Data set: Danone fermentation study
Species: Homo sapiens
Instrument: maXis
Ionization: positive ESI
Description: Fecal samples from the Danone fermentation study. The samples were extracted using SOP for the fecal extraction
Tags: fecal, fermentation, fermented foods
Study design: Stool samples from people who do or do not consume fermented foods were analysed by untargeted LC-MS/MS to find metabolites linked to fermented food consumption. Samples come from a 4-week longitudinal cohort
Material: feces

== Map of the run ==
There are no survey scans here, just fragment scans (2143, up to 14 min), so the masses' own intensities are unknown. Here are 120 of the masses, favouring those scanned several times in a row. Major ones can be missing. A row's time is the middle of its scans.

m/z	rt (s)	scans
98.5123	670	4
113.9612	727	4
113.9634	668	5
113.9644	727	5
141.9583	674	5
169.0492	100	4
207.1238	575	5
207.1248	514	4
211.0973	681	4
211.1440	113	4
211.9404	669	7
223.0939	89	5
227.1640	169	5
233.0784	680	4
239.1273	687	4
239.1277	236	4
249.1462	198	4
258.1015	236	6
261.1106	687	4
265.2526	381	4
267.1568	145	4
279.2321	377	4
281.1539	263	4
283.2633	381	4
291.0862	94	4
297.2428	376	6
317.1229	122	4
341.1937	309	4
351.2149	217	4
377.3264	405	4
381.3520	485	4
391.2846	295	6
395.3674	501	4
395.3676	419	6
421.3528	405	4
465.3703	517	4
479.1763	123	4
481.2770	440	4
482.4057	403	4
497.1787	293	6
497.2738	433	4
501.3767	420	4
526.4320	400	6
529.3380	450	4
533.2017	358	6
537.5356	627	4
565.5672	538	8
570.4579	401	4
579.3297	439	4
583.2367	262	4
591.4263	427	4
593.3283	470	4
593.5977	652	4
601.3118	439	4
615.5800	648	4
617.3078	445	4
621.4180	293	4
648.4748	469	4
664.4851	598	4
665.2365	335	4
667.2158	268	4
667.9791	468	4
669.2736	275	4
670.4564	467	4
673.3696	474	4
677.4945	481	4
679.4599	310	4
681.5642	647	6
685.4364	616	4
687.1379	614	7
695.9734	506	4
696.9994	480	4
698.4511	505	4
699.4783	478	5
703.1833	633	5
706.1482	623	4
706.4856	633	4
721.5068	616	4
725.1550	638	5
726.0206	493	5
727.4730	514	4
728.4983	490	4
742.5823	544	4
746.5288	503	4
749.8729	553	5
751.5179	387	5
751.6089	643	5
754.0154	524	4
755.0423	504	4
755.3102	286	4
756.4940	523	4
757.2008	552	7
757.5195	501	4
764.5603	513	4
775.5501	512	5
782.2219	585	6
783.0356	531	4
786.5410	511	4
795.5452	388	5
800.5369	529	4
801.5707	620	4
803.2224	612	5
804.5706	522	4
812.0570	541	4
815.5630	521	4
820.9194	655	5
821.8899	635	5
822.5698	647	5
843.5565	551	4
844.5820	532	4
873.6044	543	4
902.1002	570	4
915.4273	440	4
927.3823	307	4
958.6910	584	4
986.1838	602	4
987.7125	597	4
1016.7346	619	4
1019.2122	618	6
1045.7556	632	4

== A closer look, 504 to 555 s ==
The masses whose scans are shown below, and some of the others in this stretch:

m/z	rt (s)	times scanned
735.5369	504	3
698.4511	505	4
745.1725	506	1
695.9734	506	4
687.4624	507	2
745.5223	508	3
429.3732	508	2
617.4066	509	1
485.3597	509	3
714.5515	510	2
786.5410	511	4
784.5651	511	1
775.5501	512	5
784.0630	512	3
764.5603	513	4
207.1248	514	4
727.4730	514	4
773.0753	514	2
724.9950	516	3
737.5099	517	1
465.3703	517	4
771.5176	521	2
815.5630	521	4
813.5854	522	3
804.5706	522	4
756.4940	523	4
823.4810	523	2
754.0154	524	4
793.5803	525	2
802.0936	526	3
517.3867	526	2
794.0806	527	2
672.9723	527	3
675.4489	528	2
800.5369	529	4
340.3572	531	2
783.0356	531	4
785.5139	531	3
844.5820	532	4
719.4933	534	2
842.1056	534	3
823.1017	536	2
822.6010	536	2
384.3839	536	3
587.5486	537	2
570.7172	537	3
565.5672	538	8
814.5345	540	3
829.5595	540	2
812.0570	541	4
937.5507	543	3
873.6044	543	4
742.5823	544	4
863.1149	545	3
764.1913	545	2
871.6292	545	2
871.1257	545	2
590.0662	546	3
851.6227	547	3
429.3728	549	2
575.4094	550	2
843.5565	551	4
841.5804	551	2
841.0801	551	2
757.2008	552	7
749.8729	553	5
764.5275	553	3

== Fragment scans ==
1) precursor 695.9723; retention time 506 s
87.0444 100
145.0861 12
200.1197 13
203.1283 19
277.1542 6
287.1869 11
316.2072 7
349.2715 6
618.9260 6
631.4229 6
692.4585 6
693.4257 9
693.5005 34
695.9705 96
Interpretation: Small ions: 145.0861 C7H13O3+, 87.0444 C4H7O2+. Formula: undetermined. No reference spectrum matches.

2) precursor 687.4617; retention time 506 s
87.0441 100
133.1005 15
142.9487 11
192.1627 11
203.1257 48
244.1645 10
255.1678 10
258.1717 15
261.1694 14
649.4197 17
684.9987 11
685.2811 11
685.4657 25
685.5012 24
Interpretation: Small ions: 133.1005 C10H13+, 87.0441 C4H7O2+. Formula: undetermined. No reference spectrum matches.

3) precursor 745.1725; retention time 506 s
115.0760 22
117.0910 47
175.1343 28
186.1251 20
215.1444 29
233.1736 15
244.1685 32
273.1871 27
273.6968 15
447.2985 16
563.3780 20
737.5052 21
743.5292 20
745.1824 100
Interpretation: Small ions: 115.0760 C6H11O2+. Ranked ion formulas (unconfirmed): C25H39N4O18P2+, score 0.09. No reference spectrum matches.

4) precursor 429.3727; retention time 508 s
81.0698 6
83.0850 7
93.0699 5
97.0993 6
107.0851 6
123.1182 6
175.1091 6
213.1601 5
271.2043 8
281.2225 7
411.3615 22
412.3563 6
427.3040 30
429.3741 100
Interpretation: The ion is C29H49O2+.

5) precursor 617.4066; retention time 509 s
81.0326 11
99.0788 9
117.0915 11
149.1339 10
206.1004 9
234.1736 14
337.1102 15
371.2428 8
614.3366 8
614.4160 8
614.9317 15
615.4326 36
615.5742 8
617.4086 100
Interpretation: Ion formula probably C36H57O8+. This scan alone may not settle the call.

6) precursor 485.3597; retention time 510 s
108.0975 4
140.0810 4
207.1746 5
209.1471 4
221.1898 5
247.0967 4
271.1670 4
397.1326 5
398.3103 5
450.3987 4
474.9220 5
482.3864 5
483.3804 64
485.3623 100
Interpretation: Ion formula probably C29H50NaO4+. This ion alone may not settle the call.

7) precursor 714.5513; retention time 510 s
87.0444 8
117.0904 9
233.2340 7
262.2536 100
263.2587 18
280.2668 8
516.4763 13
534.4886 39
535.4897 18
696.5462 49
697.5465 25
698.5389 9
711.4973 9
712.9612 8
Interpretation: A weak lead: HexCer 34:2;O3, C40H75NO9, [M+H]+. (p = 0.58).
Fragment ions:
  87.0444 C4H7O2+
  117.0904 C6H13O2+
  262.2536 C18H32N+
  516.4763 C34H62NO2+
  534.4886 C34H64NO3+
  697.5465 C40H75NO8+•

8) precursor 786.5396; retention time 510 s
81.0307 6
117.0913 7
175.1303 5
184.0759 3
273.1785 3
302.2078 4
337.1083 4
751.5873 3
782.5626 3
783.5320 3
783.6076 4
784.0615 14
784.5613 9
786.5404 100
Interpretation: Ion formula probably C46H77NO7P+. This scan alone may not settle the call.

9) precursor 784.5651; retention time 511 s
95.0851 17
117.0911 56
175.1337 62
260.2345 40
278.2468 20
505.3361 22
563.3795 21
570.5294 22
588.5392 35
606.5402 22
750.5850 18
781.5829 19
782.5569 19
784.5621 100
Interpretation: Small ions: 117.0911 C6H13O2+, 95.0851 C7H11+. Formula: undetermined. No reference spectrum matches.

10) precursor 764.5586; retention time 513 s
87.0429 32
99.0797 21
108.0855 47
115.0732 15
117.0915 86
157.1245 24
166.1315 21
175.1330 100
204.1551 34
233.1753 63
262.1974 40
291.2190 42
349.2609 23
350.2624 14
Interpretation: A weak lead: PC 36:4, C44H80NO8P, [M+H-H2O]+. This scan alone may not settle the call. (p = 0.68).
Fragment ions:
  99.0797 C6H11O+
  117.0915 C6H13O2+
  175.1330 C9H19O3+
  233.1753 C12H25O4+
  291.2190 C18H29NO2+•
  349.2609 C21H35NO3+•

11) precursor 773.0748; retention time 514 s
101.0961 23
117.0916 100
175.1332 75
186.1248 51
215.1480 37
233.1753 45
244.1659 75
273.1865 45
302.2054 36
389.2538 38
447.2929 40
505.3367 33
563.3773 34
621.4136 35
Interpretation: Small ions: 117.0916 C6H13O2+. Formula: undetermined. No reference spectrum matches.

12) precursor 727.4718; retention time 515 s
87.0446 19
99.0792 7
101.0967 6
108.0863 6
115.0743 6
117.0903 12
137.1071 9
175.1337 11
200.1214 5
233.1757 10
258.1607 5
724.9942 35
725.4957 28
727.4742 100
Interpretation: Small ions: 137.1071 C8H13N2+, 101.0967 C6H13O+, 87.0446 C4H7O2+. Formula: undetermined. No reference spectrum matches.

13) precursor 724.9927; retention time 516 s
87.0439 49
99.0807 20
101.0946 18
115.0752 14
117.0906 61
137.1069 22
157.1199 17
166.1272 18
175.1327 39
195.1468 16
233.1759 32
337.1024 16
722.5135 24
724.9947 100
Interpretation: Small ions: 137.1069 C8H13N2+, 99.0807 C6H11O+, 87.0439 C4H7O2+. Formula: undetermined. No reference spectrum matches.

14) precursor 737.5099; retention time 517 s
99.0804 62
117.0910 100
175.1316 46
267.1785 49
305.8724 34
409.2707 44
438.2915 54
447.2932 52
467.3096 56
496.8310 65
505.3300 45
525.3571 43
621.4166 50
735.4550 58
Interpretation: Formula: undetermined. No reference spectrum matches.

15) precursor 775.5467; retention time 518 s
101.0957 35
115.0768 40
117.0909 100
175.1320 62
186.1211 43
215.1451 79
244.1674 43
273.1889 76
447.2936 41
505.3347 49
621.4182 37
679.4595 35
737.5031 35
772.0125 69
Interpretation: Formula: undetermined. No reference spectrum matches.

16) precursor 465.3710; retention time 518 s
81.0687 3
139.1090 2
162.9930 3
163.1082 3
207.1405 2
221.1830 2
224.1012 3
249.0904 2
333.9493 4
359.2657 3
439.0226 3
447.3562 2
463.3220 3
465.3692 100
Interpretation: Ion formula probably C30H50NaO2+. This scan alone may not settle the call.

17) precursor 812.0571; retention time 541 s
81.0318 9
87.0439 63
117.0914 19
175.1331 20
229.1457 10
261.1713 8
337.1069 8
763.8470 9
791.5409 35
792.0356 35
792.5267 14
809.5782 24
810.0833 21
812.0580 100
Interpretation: Small ions: 117.0914 C6H13O2+, 87.0439 C4H7O2+. Formula: undetermined. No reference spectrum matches.

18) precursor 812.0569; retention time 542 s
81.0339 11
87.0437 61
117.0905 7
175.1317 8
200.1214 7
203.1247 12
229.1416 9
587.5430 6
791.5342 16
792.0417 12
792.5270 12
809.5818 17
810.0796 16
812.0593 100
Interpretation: Small ions: 87.0437 C4H7O2+, 81.0339 C5H5O+. Formula: undetermined. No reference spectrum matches.

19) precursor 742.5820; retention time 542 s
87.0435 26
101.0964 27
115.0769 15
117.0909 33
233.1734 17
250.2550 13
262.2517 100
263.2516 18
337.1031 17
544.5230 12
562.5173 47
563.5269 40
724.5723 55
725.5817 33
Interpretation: Likely formula C42H79NO9 ([M+H]+, ion C42H80NO9+). (p = 0.83). Likely class: Sphingolipids.
Fragment ions:
  87.0435 C4H7O2+
  101.0964 C6H13O+
  117.0909 C6H13O2+
  233.1734 C12H25O4+
  262.2517 C18H32N+
  544.5230 C37H68O2+•
  562.5173 C36H68NO3+
  724.5723 C42H78NO8+ loss of H2O
  725.5817 C42H79NO8+•

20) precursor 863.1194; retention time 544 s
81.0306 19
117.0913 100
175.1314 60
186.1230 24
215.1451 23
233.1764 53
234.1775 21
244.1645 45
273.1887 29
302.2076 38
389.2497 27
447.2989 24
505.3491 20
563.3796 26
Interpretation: Small ions: 117.0913 C6H13O2+. Formula: undetermined. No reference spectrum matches.

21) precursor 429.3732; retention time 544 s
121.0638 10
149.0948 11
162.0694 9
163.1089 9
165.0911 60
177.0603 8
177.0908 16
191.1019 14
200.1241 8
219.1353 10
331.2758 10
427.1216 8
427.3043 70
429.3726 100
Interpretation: The ion is C29H49O2+.

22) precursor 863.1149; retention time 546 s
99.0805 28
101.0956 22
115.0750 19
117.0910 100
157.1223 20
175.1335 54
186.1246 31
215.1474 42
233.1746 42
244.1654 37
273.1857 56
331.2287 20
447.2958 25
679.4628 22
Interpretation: Small ions: 99.0805 C6H11O+. Formula: undetermined. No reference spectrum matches.

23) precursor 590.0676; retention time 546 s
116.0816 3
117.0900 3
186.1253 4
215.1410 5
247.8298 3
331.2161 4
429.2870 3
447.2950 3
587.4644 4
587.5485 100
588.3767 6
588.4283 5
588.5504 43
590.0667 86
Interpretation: Likely inorganic or metal-containing ion. (p = 0.80)

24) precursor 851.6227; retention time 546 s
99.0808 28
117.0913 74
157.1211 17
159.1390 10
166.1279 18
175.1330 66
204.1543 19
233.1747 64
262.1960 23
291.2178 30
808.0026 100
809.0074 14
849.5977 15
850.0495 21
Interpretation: Small ions: 117.0913 C6H13O2+, 99.0808 C6H11O+. Formula: undetermined. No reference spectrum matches.

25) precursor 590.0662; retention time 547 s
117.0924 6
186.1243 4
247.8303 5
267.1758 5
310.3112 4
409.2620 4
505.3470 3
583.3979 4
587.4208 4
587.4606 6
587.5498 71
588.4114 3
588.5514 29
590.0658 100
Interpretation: Likely inorganic or metal-containing ion. (p = 0.80)

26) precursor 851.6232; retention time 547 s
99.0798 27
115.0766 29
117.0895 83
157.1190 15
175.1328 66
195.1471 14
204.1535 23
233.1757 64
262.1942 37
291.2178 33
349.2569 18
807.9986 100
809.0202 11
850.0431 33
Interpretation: Formula: undetermined. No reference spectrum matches.

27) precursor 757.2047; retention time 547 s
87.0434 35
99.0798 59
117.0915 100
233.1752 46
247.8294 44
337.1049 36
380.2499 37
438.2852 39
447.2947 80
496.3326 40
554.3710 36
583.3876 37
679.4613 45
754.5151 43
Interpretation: Small ions: 117.0915 C6H13O2+, 87.0434 C4H7O2+. Formula: undetermined. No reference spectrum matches.

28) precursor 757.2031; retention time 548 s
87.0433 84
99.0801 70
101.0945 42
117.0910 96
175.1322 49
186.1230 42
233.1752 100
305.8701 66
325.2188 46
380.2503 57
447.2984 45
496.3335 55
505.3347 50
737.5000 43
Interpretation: Small ions: 87.0433 C4H7O2+. Formula: undetermined. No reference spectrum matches.

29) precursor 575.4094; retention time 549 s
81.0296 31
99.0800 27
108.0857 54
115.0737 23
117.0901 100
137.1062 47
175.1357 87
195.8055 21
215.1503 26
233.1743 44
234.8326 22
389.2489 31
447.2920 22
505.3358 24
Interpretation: Formula: undetermined. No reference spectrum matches.

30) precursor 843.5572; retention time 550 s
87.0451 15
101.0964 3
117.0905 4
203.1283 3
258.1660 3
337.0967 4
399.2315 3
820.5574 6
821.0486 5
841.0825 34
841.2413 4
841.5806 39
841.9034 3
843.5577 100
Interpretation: Small ions: 101.0964 C6H13O+. Formula: undetermined. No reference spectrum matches.

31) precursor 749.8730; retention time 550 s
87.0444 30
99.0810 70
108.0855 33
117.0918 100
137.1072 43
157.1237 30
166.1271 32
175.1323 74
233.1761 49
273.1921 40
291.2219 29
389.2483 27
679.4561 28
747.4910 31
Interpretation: Small ions: 137.1072 C8H13N2+, 117.0918 C6H13O2+, 99.0810 C6H11O+, 87.0444 C4H7O2+. Formula: undetermined. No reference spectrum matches.

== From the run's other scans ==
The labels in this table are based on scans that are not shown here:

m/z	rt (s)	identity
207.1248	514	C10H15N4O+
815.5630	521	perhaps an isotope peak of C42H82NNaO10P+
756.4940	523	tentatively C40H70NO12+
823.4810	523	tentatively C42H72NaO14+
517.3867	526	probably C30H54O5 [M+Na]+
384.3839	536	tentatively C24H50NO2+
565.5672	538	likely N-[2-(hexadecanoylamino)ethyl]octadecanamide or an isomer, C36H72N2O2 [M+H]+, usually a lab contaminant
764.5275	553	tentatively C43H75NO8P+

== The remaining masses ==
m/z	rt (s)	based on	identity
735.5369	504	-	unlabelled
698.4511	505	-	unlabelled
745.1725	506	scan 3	unlabelled
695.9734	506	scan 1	unlabelled
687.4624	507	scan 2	unlabelled
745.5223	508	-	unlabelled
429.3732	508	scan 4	probably C29H49O2+
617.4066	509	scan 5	tentatively C36H57O8+
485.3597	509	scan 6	tentatively C29H50NaO4+
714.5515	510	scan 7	tentatively HexCer 34:2;O3, C40H75NO9 [M+H]+
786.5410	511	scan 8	tentatively C46H77NO7P+
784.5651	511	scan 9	unlabelled
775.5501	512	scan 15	unlabelled
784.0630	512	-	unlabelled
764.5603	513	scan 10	tentatively PC 36:4, C44H80NO8P [M+H-H2O]+
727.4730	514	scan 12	unlabelled
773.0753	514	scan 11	unlabelled
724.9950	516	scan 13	unlabelled
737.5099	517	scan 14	unlabelled
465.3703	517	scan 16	tentatively C30H50NaO2+
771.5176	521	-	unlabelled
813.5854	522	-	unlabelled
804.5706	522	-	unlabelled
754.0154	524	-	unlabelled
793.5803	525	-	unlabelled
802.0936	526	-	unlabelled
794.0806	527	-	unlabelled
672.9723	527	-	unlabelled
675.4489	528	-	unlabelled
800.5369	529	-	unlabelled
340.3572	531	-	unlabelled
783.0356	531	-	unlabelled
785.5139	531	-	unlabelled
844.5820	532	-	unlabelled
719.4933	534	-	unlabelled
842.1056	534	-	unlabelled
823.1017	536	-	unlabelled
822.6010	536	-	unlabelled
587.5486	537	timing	probably [M+Na]+ of the molecule that gives 565.5672 (likely N-[2-(hexadecanoylamino)ethyl]octadecanamide or an isomer), usually a lab contaminant
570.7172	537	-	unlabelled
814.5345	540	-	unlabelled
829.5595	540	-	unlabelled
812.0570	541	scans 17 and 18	unlabelled
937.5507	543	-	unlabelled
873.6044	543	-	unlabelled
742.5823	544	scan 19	probably C42H79NO9 [M+H]+
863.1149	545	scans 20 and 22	unlabelled
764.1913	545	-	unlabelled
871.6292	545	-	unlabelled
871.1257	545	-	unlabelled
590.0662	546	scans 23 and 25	probably an inorganic or metal-containing ion
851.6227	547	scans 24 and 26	unlabelled
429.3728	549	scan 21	probably C29H49O2+
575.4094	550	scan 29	unlabelled
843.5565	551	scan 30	unlabelled
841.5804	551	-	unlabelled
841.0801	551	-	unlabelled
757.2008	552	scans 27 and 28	unlabelled
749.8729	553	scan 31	unlabelled

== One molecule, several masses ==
- At 538 s, 2 masses probably come from one molecule, likely N-[2-(hexadecanoylamino)ethyl]octadecanamide or an isomer (C36H72N2O2), usually a lab contaminant: 565.5672 [M+H]+ and 587.5486 [M+Na]+.